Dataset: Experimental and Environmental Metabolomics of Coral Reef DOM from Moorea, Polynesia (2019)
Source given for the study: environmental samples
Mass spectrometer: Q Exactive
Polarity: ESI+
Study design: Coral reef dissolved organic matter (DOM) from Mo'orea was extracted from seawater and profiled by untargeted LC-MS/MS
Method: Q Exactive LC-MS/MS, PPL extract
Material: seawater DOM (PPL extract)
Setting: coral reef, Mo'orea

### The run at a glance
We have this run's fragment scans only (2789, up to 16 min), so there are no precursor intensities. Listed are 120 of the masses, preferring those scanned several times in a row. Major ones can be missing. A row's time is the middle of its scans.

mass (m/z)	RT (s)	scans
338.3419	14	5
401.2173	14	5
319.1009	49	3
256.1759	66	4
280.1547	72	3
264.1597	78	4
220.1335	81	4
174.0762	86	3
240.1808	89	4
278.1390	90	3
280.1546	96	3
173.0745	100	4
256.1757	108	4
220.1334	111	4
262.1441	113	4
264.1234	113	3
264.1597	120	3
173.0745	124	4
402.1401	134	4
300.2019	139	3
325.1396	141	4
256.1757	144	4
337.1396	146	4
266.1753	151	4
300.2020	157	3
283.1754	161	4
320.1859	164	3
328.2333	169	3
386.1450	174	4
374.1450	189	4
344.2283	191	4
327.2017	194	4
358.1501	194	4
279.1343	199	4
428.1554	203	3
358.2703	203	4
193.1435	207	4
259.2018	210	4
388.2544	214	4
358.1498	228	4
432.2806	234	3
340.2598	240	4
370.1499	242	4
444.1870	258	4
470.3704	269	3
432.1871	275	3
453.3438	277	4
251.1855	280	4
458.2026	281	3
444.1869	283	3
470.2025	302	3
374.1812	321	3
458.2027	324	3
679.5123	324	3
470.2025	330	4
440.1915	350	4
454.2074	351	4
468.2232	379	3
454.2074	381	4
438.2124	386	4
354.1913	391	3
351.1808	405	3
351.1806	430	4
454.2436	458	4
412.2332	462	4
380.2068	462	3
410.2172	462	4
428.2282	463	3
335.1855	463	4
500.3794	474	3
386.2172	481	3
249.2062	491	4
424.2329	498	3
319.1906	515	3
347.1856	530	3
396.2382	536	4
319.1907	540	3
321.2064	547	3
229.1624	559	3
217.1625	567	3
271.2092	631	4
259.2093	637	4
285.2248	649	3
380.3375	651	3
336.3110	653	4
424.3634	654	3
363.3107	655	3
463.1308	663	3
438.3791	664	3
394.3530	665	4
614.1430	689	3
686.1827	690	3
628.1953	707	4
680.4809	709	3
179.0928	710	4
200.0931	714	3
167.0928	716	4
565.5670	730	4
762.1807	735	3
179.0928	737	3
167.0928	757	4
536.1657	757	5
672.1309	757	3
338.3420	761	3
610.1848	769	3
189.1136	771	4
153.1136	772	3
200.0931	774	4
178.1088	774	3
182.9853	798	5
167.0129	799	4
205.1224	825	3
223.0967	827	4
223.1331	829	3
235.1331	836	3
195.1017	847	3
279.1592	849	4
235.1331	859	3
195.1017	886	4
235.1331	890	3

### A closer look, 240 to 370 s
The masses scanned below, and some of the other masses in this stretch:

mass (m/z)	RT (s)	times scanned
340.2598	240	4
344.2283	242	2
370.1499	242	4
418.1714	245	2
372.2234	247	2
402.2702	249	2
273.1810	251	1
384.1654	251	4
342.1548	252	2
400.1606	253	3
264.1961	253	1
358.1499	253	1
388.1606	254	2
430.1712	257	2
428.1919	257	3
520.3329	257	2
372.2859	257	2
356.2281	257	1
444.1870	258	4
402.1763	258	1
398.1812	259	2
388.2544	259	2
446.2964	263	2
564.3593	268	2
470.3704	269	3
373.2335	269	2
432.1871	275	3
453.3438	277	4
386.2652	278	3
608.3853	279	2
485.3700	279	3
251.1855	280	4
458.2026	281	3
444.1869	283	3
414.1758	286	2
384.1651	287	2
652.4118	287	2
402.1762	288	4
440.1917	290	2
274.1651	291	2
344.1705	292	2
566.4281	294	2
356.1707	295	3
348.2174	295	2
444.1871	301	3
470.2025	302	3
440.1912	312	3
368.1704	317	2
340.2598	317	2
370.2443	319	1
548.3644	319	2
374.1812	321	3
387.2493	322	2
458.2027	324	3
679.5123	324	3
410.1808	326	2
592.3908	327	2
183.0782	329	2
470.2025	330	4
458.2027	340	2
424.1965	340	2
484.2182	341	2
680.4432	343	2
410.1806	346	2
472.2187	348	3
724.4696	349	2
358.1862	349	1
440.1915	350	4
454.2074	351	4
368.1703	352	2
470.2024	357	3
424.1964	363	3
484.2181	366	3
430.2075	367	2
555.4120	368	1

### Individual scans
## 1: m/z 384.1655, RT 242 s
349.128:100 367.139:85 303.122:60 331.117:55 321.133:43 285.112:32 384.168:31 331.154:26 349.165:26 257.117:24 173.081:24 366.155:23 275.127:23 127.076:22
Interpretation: Ion formula C18H26NO8+; adduct and structure open.
Annotated peaks:
- 384.168 = C18H26NO8+ precursor
- 367.139 = C18H23O8+ (loss of NH3)
- 366.155 = C18H24NO7+ (loss of H2O)
- 349.128 = C18H21O7+ (loss of H2O + NH3)
- 331.117 = C18H19O6+ (loss of 2 H2O + NH3)
- 321.133 = C17H21O6+ (loss of CH5NO2)
- 303.122 = C17H19O5+
- 285.112 = C17H17O4+
- 275.127 = C16H19O4+ (loss of C2H7NO4)
- 257.117 = C16H17O3+
- 173.081 = C8H13O4+
- 127.076 = C7H11O2+

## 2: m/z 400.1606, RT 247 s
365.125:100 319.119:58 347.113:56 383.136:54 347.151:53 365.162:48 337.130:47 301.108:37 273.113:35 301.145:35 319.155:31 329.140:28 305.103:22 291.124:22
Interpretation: C18H26NO9+; most likely C18H22O9 as [M+NH4]+. No structure assigned.
Annotated peaks:
- 365.125 = C18H21O8+ (loss of H2O + NH3)
- 347.113 = C18H19O7+ (loss of 2 H2O + NH3)
- 319.119 = C17H19O6+
- 305.103 = C16H17O6+
- 301.108 = C17H17O5+
- 291.124 = C16H19O5+ (loss of C2H7NO4)
- 273.113 = C16H17O4+

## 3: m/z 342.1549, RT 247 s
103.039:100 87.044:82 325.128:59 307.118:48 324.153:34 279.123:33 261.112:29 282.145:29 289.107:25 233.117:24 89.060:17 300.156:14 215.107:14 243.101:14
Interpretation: C16H24NO7+; most likely C16H20O7 as [M+NH4]+. No structure assigned.
Annotated peaks:
- 325.128 = C16H21O7+ (loss of NH3)
- 307.118 = C16H19O6+ (loss of H2O + NH3)
- 289.107 = C16H17O5+ (loss of 2 H2O + NH3)
- 279.123 = C15H19O5+ (loss of CH5NO2)
- 261.112 = C15H17O4+
- 243.101 = C15H15O3+
- 233.117 = C14H17O3+ (loss of C2H7NO4)
- 215.107 = C14H15O2+
- 103.039 = C4H7O3+
- 89.060 = C4H9O2+
- 87.044 = C4H7O2+

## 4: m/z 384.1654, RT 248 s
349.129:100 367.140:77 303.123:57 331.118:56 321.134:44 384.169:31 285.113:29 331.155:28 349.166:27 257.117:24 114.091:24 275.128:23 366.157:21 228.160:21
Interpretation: Ion formula C18H26NO8+; adduct and structure open.
Annotated peaks:
- 384.169 = C18H26NO8+ precursor
- 367.140 = C18H23O8+ (loss of NH3)
- 349.129 = C18H21O7+ (loss of H2O + NH3)
- 331.118 = C18H19O6+ (loss of 2 H2O + NH3)
- 321.134 = C17H21O6+ (loss of CH5NO2)
- 303.123 = C17H19O5+
- 285.113 = C17H17O4+
- 275.128 = C16H19O4+ (loss of C2H7NO4)
- 257.117 = C16H17O3+
- 228.160 = C12H22NO3+ (loss of C6H4O5)

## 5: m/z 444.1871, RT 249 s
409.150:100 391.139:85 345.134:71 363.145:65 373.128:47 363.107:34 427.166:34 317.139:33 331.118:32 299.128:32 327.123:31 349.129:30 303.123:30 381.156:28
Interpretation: C20H30NO10+; most likely C20H26O10 as [M+NH4]+. No structure assigned.
Annotated peaks:
- 409.150 = C20H25O9+ (loss of H2O + NH3)
- 391.139 = C20H23O8+ (loss of 2 H2O + NH3)
- 381.156 = C19H25O8+ (loss of CH5NO2)
- 373.128 = C20H21O7+
- 363.145 = C19H23O7+
- 363.107 = C18H19O8+
- 349.129 = C18H21O7+
- 345.134 = C19H21O6+
- 331.118 = C18H19O6+
- 327.123 = C19H19O5+
- 317.139 = C18H21O5+
- 303.123 = C17H19O5+
- 299.128 = C18H19O4+

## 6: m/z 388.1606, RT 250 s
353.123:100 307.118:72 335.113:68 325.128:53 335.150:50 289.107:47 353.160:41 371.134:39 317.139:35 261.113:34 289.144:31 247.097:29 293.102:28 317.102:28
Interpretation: Ion formula C17H26NO9+; adduct and structure open. Class: Prenol lipids.
Annotated peaks:
- 371.134 = C17H23O9+ (loss of NH3)
- 353.123 = C17H21O8+ (loss of H2O + NH3)
- 335.113 = C17H19O7+ (loss of 2 H2O + NH3)
- 325.128 = C16H21O7+ (loss of CH5NO2)
- 317.102 = C17H17O6+
- 307.118 = C16H19O6+
- 293.102 = C15H17O6+
- 289.107 = C16H17O5+
- 261.113 = C15H17O4+
- 247.097 = C14H15O4+

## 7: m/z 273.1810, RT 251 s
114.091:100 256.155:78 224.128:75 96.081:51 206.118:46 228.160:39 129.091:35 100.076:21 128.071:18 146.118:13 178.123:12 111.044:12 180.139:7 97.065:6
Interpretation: C13H25N2O4+; most likely C13H24N2O4 as [M+H]+. No structure assigned.
Candidates for C13H24N2O4 [M+H]+, with the chance of each:
- COC(=O)CCCCCNC(=O)CCCCC(N)=O (in silico) 19%
- other 81%
Annotated peaks:
- 256.155 = C13H22NO4+ (loss of NH3)
- 228.160 = C12H22NO3+ (loss of CH3NO)
- 224.128 = C12H18NO3+
- 206.118 = C12H16NO2+
- 180.139 = C11H18NO+ (loss of C2H7NO3)
- 178.123 = C11H16NO+
- 146.118 = C7H16NO2+ (loss of C6H9NO2)
- 129.091 = C7H13O2+ (loss of C6H12N2O2)
- 128.071 = C6H10NO2+ (loss of C7H15NO2)
- 114.091 = C6H12NO+ (loss of C7H13NO3)
- 111.044 = C6H7O2+ (loss of C7H18N2O2)
- 100.076 = C5H10NO+ (loss of C8H15NO3)
- 97.065 = C6H9O+ (loss of C7H16N2O3)
- 96.081 = C6H10N+ (loss of C7H15NO4)

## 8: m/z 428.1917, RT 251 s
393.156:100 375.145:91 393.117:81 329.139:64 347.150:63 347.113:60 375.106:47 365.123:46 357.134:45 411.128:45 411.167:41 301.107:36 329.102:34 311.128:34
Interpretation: C20H30NO9+; most likely C20H26O9 as [M+NH4]+. No structure assigned.
Annotated peaks:
- 393.156 = C20H25O8+ (loss of H2O + NH3)
- 375.145 = C20H23O7+ (loss of 2 H2O + NH3)
- 365.123 = C18H21O8+
- 357.134 = C20H21O6+
- 347.150 = C19H23O6+
- 347.113 = C18H19O7+
- 329.139 = C19H21O5+
- 329.102 = C18H17O6+
- 311.128 = C19H19O4+
- 301.107 = C17H17O5+

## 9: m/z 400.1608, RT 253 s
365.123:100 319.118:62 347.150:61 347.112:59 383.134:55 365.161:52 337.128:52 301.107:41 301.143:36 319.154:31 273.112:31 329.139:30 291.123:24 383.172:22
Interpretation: C18H26NO9+; most likely C18H22O9 as [M+NH4]+. No structure assigned.
Annotated peaks:
- 383.134 = C18H23O9+ (loss of NH3)
- 365.123 = C18H21O8+ (loss of H2O + NH3)
- 347.112 = C18H19O7+ (loss of 2 H2O + NH3)
- 337.128 = C17H21O7+ (loss of CH5NO2)
- 319.118 = C17H19O6+
- 301.107 = C17H17O5+
- 291.123 = C16H19O5+ (loss of C2H7NO4)
- 273.112 = C16H17O4+

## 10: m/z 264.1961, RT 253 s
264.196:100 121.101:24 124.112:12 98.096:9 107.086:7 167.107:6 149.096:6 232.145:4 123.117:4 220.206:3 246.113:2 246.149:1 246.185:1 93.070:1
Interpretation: Ion formula C16H26NO2+; adduct and structure open.
Annotated peaks:
- 264.196 = C16H26NO2+ precursor
- 246.185 = C16H24NO+ (loss of H2O)
- 232.145 = C15H20O2+•
- 220.206 = C15H26N+ (loss of CO2)
- 167.107 = C10H15O2+ (loss of C6H11N)
- 149.096 = C10H13O+ (loss of C6H13NO)
- 124.112 = C8H14N+ (loss of C8H12O2)
- 123.117 = C9H15+ (loss of C7H11NO2)
- 121.101 = C9H13+ (loss of C7H13NO2)
- 107.086 = C8H11+ (loss of C8H15NO2)
- 98.096 = C6H12N+ (loss of C10H14O2)
- 93.070 = C7H9+ (loss of C9H17NO2)

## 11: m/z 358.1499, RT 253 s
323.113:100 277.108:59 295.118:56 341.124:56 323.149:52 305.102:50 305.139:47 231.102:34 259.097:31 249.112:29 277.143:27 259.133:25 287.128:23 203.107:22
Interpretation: C16H24NO8+; most likely C16H20O8 as [M+NH4]+. No structure assigned.
Annotated peaks:
- 341.124 = C16H21O8+ (loss of NH3)
- 323.113 = C16H19O7+ (loss of H2O + NH3)
- 305.102 = C16H17O6+ (loss of 2 H2O + NH3)
- 295.118 = C15H19O6+ (loss of CH5NO2)
- 277.108 = C15H17O5+
- 259.097 = C15H15O4+
- 249.112 = C14H17O4+ (loss of C2H7NO4)
- 231.102 = C14H15O3+
- 203.107 = C13H15O2+ (loss of C3H9NO6)

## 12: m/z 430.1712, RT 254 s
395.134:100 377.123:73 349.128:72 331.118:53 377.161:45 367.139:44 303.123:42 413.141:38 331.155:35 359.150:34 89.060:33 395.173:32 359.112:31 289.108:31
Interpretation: C19H28NO10+; most likely C19H24O10 as [M+NH4]+. No structure assigned.
Annotated peaks:
- 395.134 = C19H23O9+ (loss of H2O + NH3)
- 377.123 = C19H21O8+ (loss of 2 H2O + NH3)
- 367.139 = C18H23O8+ (loss of CH5NO2)
- 359.112 = C19H19O7+
- 349.128 = C18H21O7+
- 331.118 = C18H19O6+
- 303.123 = C17H19O5+
- 289.108 = C16H17O5+
- 89.060 = C4H9O2+

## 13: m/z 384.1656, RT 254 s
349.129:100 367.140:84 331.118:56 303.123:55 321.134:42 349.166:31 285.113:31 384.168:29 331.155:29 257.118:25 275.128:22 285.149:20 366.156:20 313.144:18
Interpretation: Ion formula C18H26NO8+; adduct and structure open.
Annotated peaks:
- 384.168 = C18H26NO8+ precursor
- 367.140 = C18H23O8+ (loss of NH3)
- 366.156 = C18H24NO7+ (loss of H2O)
- 349.129 = C18H21O7+ (loss of H2O + NH3)
- 331.118 = C18H19O6+ (loss of 2 H2O + NH3)
- 321.134 = C17H21O6+ (loss of CH5NO2)
- 303.123 = C17H19O5+
- 285.113 = C17H17O4+
- 275.128 = C16H19O4+ (loss of C2H7NO4)
- 257.118 = C16H17O3+

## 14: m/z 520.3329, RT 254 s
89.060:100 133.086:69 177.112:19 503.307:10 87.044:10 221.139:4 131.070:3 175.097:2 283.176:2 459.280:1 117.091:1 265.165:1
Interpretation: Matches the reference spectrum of undecaethylene glycol. Formula C22H46O12, ion [M+NH4]+, structure OCCOCCOCCOCCOCCOCCOCCOCCOCCOCCOCCO.
Annotated peaks:
- 503.307 = C22H47O12+ (loss of NH3)
- 221.139 = C10H21O5+
- 177.112 = C8H17O4+
- 175.097 = C8H15O4+
- 133.086 = C6H13O3+
- 131.070 = C6H11O3+
- 89.060 = C4H9O2+
- 87.044 = C4H7O2+

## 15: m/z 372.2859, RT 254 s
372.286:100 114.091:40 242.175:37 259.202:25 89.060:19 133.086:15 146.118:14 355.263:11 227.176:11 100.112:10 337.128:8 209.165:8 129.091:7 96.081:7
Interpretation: C19H38N3O4+; most likely C19H37N3O4 as [M+H]+. No structure assigned.
Candidates for C19H37N3O4 [M+H]+, with the chance of each:
- COC(=O)CCCCCNC(=O)CCCCCNC(=O)CCCCCN (in silico) 16%
- other 84%
Annotated peaks:
- 372.286 = C19H38N3O4+ precursor
- 259.202 = C13H27N2O3+ (loss of C6H11NO)
- 242.175 = C13H24NO3+ (loss of C6H14N2O)
- 227.176 = C12H23N2O2+ (loss of C7H15NO2)
- 209.165 = C12H21N2O+ (loss of C7H17NO3)
- 146.118 = C7H16NO2+
- 129.091 = C7H13O2+
- 114.091 = C6H12NO+
- 100.112 = C6H14N+
- 96.081 = C6H10N+

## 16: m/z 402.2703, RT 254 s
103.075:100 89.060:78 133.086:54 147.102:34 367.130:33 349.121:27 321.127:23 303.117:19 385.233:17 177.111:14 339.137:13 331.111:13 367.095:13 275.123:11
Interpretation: C17H40NO9+; most likely C17H36O9 as [M+NH4]+. No structure assigned.
Candidates for C17H36O9 [M+NH4]+, with the chance of each:
- COCCOCCOCCOCCOCCOCCOCCOCCO 44%
- other 56%
Annotated peaks:
- 147.102 = C7H15O3+
- 133.086 = C6H13O3+
- 103.075 = C5H11O2+
- 89.060 = C4H9O2+

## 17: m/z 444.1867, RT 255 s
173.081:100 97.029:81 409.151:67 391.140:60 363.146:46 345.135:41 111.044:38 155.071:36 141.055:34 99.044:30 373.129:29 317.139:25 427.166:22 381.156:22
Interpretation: C20H30NO10+; most likely C20H26O10 as [M+NH4]+. No structure assigned.
Annotated peaks:
- 409.151 = C20H25O9+ (loss of H2O + NH3)
- 391.140 = C20H23O8+ (loss of 2 H2O + NH3)
- 373.129 = C20H21O7+
- 345.135 = C19H21O6+
- 317.139 = C18H21O5+
- 173.081 = C8H13O4+
- 155.071 = C8H11O3+
- 141.055 = C7H9O3+
- 111.044 = C6H7O2+
- 99.044 = C5H7O2+
- 97.029 = C5H5O2+

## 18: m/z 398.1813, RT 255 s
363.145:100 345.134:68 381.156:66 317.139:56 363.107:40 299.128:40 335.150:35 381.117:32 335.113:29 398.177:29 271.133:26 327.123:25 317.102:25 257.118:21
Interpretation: C19H28NO8+; most likely C19H24O8 as [M+NH4]+. No structure assigned.
Annotated peaks:
- 398.177 = C19H28NO8+ precursor
- 363.145 = C19H23O7+ (loss of H2O + NH3)
- 345.134 = C19H21O6+ (loss of 2 H2O + NH3)
- 335.150 = C18H23O6+ (loss of CH5NO2)
- 335.113 = C17H19O7+
- 327.123 = C19H19O5+
- 317.139 = C18H21O5+
- 317.102 = C17H17O6+
- 299.128 = C18H19O4+
- 271.133 = C17H19O3+
- 257.118 = C16H17O3+

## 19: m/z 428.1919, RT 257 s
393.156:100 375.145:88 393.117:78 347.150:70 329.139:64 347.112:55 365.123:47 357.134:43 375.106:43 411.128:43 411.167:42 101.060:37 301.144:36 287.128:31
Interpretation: C20H30NO9+; most likely C20H26O9 as [M+NH4]+. No structure assigned.
Annotated peaks:
- 411.167 = C20H27O9+ (loss of NH3)
- 393.156 = C20H25O8+ (loss of H2O + NH3)
- 375.145 = C20H23O7+ (loss of 2 H2O + NH3)
- 365.123 = C18H21O8+
- 357.134 = C20H21O6+
- 347.150 = C19H23O6+
- 347.112 = C18H19O7+
- 329.139 = C19H21O5+
- 301.144 = C18H21O4+
- 287.128 = C17H19O4+
- 101.060 = C5H9O2+

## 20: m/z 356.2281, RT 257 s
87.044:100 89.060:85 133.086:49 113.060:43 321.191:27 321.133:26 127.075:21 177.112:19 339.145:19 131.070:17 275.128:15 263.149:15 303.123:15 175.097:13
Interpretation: C15H34NO8+; most likely C15H30O8 as [M+NH4]+. No structure assigned.
Annotated peaks:
- 321.191 = C15H29O7+ (loss of H2O + NH3)
- 263.149 = C12H23O6+
- 177.112 = C8H17O4+ (loss of C7H17NO4)
- 175.097 = C8H15O4+
- 133.086 = C6H13O3+
- 131.070 = C6H11O3+
- 127.075 = C7H11O2+
- 113.060 = C6H9O2+
- 89.060 = C4H9O2+
- 87.044 = C4H7O2+

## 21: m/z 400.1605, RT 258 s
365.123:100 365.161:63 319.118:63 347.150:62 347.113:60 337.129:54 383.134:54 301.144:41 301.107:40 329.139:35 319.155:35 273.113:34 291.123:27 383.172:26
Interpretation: C18H26NO9+; most likely C18H22O9 as [M+NH4]+. No structure assigned.
Annotated peaks:
- 383.134 = C18H23O9+ (loss of NH3)
- 365.123 = C18H21O8+ (loss of H2O + NH3)
- 347.113 = C18H19O7+ (loss of 2 H2O + NH3)
- 337.129 = C17H21O7+ (loss of CH5NO2)
- 319.118 = C17H19O6+
- 301.107 = C17H17O5+
- 291.123 = C16H19O5+ (loss of C2H7NO4)
- 273.113 = C16H17O4+

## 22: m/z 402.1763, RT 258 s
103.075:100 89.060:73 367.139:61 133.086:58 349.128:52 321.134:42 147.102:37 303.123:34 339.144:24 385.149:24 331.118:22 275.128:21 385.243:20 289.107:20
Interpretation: C18H28NO9+; most likely C18H24O9 as [M+NH4]+. No structure assigned.
Annotated peaks:
- 385.149 = C18H25O9+ (loss of NH3)
- 367.139 = C18H23O8+ (loss of H2O + NH3)
- 349.128 = C18H21O7+ (loss of 2 H2O + NH3)
- 339.144 = C17H23O7+ (loss of CH5NO2)
- 331.118 = C18H19O6+
- 321.134 = C17H21O6+
- 303.123 = C17H19O5+
- 289.107 = C16H17O5+
- 275.128 = C16H19O4+
- 147.102 = C7H15O3+
- 133.086 = C6H13O3+
- 103.075 = C5H11O2+
- 89.060 = C4H9O2+

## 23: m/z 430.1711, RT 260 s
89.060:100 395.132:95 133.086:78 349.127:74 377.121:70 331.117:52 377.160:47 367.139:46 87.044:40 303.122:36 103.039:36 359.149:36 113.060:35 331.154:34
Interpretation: C19H28NO10+; most likely C19H24O10 as [M+NH4]+. No structure assigned.
Annotated peaks:
- 367.139 = C18H23O8+ (loss of CH5NO2)
- 303.122 = C17H19O5+
- 133.086 = C6H13O3+
- 113.060 = C6H9O2+
- 103.039 = C4H7O3+
- 89.060 = C4H9O2+
- 87.044 = C4H7O2+

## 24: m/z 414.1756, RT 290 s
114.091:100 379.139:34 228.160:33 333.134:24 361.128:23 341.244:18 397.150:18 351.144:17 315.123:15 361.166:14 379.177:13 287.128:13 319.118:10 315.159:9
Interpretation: Ion formula C19H28NO9+; adduct and structure open.
Annotated peaks:
- 397.150 = C19H25O9+ (loss of NH3)
- 379.139 = C19H23O8+ (loss of H2O + NH3)
- 361.128 = C19H21O7+ (loss of 2 H2O + NH3)
- 351.144 = C18H23O7+ (loss of CH5NO2)
- 333.134 = C18H21O6+
- 319.118 = C17H19O6+
- 315.123 = C18H19O5+
- 287.128 = C17H19O4+
- 228.160 = C12H22NO3+ (loss of C7H6O6)

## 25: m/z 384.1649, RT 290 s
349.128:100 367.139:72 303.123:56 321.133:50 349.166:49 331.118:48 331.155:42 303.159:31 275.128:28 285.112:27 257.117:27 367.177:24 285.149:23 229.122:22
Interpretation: C18H26NO8+; most likely C18H22O8 as [M+NH4]+. No structure assigned.
Annotated peaks:
- 367.139 = C18H23O8+ (loss of NH3)
- 349.128 = C18H21O7+ (loss of H2O + NH3)
- 331.118 = C18H19O6+ (loss of 2 H2O + NH3)
- 321.133 = C17H21O6+ (loss of CH5NO2)
- 303.123 = C17H19O5+
- 285.112 = C17H17O4+
- 275.128 = C16H19O4+ (loss of C2H7NO4)
- 257.117 = C16H17O3+
- 229.122 = C15H17O2+ (loss of C3H9NO6)

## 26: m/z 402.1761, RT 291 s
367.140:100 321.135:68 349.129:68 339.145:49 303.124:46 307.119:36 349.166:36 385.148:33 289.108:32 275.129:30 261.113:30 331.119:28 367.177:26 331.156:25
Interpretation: C18H28NO9+; most likely C18H24O9 as [M+NH4]+. No structure assigned.
Annotated peaks:
- 385.148 = C18H25O9+ (loss of NH3)
- 367.140 = C18H23O8+ (loss of H2O + NH3)
- 349.129 = C18H21O7+ (loss of 2 H2O + NH3)
- 339.145 = C17H23O7+ (loss of CH5NO2)
- 331.119 = C18H19O6+
- 321.135 = C17H21O6+
- 307.119 = C16H19O6+
- 303.124 = C17H19O5+
- 275.129 = C16H19O4+

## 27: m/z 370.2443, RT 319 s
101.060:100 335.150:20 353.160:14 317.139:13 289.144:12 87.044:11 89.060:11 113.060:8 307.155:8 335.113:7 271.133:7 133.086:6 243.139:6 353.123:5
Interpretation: C16H36NO8+; most likely C16H32O8 as [M+NH4]+. No structure assigned.
Annotated peaks:
- 133.086 = C6H13O3+
- 113.060 = C6H9O2+
- 101.060 = C5H9O2+
- 89.060 = C4H9O2+
- 87.044 = C4H7O2+

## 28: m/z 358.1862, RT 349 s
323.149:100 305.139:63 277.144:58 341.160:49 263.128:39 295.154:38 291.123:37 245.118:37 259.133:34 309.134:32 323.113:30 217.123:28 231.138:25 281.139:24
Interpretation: C17H28NO7+; most likely C17H24O7 as [M+NH4]+. No structure assigned.
Candidates for C17H24O7 [M+NH4]+, with the chance of each:
- COC(=O)CC1C(=O)OC2OC3(C)CCC4C(C)CCC1C24OO3 14%
- other 86%
Annotated peaks:
- 341.160 = C17H25O7+ (loss of NH3)
- 323.149 = C17H23O6+ (loss of H2O + NH3)
- 309.134 = C16H21O6+
- 305.139 = C17H21O5+ (loss of 2 H2O + NH3)
- 295.154 = C16H23O5+ (loss of CH5NO2)
- 291.123 = C16H19O5+
- 281.139 = C15H21O5+ (loss of C2H7NO2)
- 277.144 = C16H21O4+
- 263.128 = C15H19O4+
- 259.133 = C16H19O3+
- 245.118 = C15H17O3+
- 231.138 = C15H19O2+
- 217.123 = C14H17O2+

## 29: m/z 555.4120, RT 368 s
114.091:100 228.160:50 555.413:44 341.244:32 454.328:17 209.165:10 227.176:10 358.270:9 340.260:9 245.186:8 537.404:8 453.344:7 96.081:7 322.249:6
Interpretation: C29H55N4O6+; most likely C29H54N4O6 as [M+H]+. No structure assigned.
Candidates for C29H54N4O6 [M+H]+, with the chance of each:
- CCCCC(=O)NCCCCCC(=O)NCCCCCC(=O)NCCCCCC(=O)NCCCCCC(=O)O (in silico) 16%
- other 84%
Annotated peaks:
- 555.413 = C29H55N4O6+ precursor
- 454.328 = C24H44N3O5+ (loss of C5H11NO)
- 453.344 = C24H45N4O4+ (loss of C5H10O2)
- 358.270 = C18H36N3O4+ (loss of C11H19NO2)
- 341.244 = C18H33N2O4+
- 340.260 = C18H34N3O3+
- 322.249 = C18H32N3O2+
- 245.186 = C12H25N2O3+
- 228.160 = C12H22NO3+
- 227.176 = C12H23N2O2+
- 209.165 = C12H21N2O+
- 114.091 = C6H12NO+
- 96.081 = C6H10N+

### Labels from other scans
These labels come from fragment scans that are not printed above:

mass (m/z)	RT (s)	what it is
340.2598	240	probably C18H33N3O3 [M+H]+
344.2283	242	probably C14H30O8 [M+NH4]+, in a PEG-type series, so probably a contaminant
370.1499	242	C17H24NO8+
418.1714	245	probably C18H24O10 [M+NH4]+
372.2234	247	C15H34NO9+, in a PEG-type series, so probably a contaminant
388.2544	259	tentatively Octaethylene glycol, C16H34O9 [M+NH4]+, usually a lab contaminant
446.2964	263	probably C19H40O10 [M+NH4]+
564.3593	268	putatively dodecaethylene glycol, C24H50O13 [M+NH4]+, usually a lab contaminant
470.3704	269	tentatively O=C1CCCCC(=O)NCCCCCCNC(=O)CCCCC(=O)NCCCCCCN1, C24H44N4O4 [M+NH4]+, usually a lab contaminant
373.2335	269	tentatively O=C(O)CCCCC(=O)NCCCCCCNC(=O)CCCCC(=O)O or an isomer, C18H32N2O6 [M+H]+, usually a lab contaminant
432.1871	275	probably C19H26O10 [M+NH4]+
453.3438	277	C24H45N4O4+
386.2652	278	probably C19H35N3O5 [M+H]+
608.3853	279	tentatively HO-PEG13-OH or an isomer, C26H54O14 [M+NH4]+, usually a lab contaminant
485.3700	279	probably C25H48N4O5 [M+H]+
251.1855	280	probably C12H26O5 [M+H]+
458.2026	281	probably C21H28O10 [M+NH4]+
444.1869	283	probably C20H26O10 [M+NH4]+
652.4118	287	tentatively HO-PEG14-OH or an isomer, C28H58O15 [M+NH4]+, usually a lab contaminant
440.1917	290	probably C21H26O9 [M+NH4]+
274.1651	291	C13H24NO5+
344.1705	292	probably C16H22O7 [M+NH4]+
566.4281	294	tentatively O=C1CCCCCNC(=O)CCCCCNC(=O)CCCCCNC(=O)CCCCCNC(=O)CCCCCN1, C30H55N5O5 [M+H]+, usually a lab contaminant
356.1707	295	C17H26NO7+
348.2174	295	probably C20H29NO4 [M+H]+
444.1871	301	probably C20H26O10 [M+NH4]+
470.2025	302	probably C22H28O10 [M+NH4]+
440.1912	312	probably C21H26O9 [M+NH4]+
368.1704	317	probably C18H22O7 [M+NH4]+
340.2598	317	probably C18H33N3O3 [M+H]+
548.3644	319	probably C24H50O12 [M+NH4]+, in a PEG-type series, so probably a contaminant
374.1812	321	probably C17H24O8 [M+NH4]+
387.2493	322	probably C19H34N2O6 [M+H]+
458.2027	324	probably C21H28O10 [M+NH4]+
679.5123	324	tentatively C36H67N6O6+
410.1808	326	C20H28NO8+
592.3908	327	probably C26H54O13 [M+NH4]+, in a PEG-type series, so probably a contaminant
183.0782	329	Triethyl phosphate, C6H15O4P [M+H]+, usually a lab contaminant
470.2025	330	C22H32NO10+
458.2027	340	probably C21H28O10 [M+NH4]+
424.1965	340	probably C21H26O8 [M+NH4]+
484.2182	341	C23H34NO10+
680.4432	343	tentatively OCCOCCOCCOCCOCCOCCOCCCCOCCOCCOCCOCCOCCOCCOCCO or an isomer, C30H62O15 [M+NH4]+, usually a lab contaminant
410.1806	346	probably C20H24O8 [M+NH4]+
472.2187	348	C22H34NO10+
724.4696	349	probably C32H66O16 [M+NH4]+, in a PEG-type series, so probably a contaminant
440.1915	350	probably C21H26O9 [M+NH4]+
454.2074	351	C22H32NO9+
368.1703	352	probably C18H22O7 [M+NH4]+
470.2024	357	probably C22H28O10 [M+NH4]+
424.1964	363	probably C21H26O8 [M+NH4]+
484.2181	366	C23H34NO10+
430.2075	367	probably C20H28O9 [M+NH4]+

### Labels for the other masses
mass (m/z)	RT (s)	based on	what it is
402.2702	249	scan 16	probably C17H36O9 [M+NH4]+
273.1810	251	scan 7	probably C13H24N2O4 [M+H]+
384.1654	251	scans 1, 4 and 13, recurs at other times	C18H26NO8+ (perhaps background, or a peak's tail)
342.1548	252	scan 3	probably C16H20O7 [M+NH4]+
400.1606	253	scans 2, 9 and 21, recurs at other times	probably C18H22O9 [M+NH4]+ (perhaps background, or a peak's tail)
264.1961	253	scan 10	C16H26NO2+
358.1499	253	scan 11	probably C16H20O8 [M+NH4]+
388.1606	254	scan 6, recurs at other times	C17H26NO9+ (perhaps background, or a peak's tail)
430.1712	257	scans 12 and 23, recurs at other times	probably C19H24O10 [M+NH4]+ (perhaps background, or a peak's tail)
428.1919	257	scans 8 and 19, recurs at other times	probably C20H26O9 [M+NH4]+ (perhaps background, or a peak's tail)
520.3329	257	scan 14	putatively undecaethylene glycol, C22H46O12 [M+NH4]+, usually a lab contaminant
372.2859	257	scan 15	probably C19H37N3O4 [M+H]+
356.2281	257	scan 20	probably C15H30O8 [M+NH4]+
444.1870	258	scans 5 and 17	probably C20H26O10 [M+NH4]+
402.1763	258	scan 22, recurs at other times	probably C18H24O9 [M+NH4]+ (perhaps background, or a peak's tail)
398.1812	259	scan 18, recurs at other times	probably C19H24O8 [M+NH4]+ (perhaps background, or a peak's tail)
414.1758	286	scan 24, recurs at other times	C19H28NO9+ (perhaps background, or a peak's tail)
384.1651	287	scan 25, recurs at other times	probably C18H22O8 [M+NH4]+ (perhaps background, or a peak's tail)
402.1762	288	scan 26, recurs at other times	probably C18H24O9 [M+NH4]+ (perhaps background, or a peak's tail)
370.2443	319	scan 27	probably C16H32O8 [M+NH4]+
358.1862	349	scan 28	probably C17H24O7 [M+NH4]+
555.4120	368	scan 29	probably C29H54N4O6 [M+H]+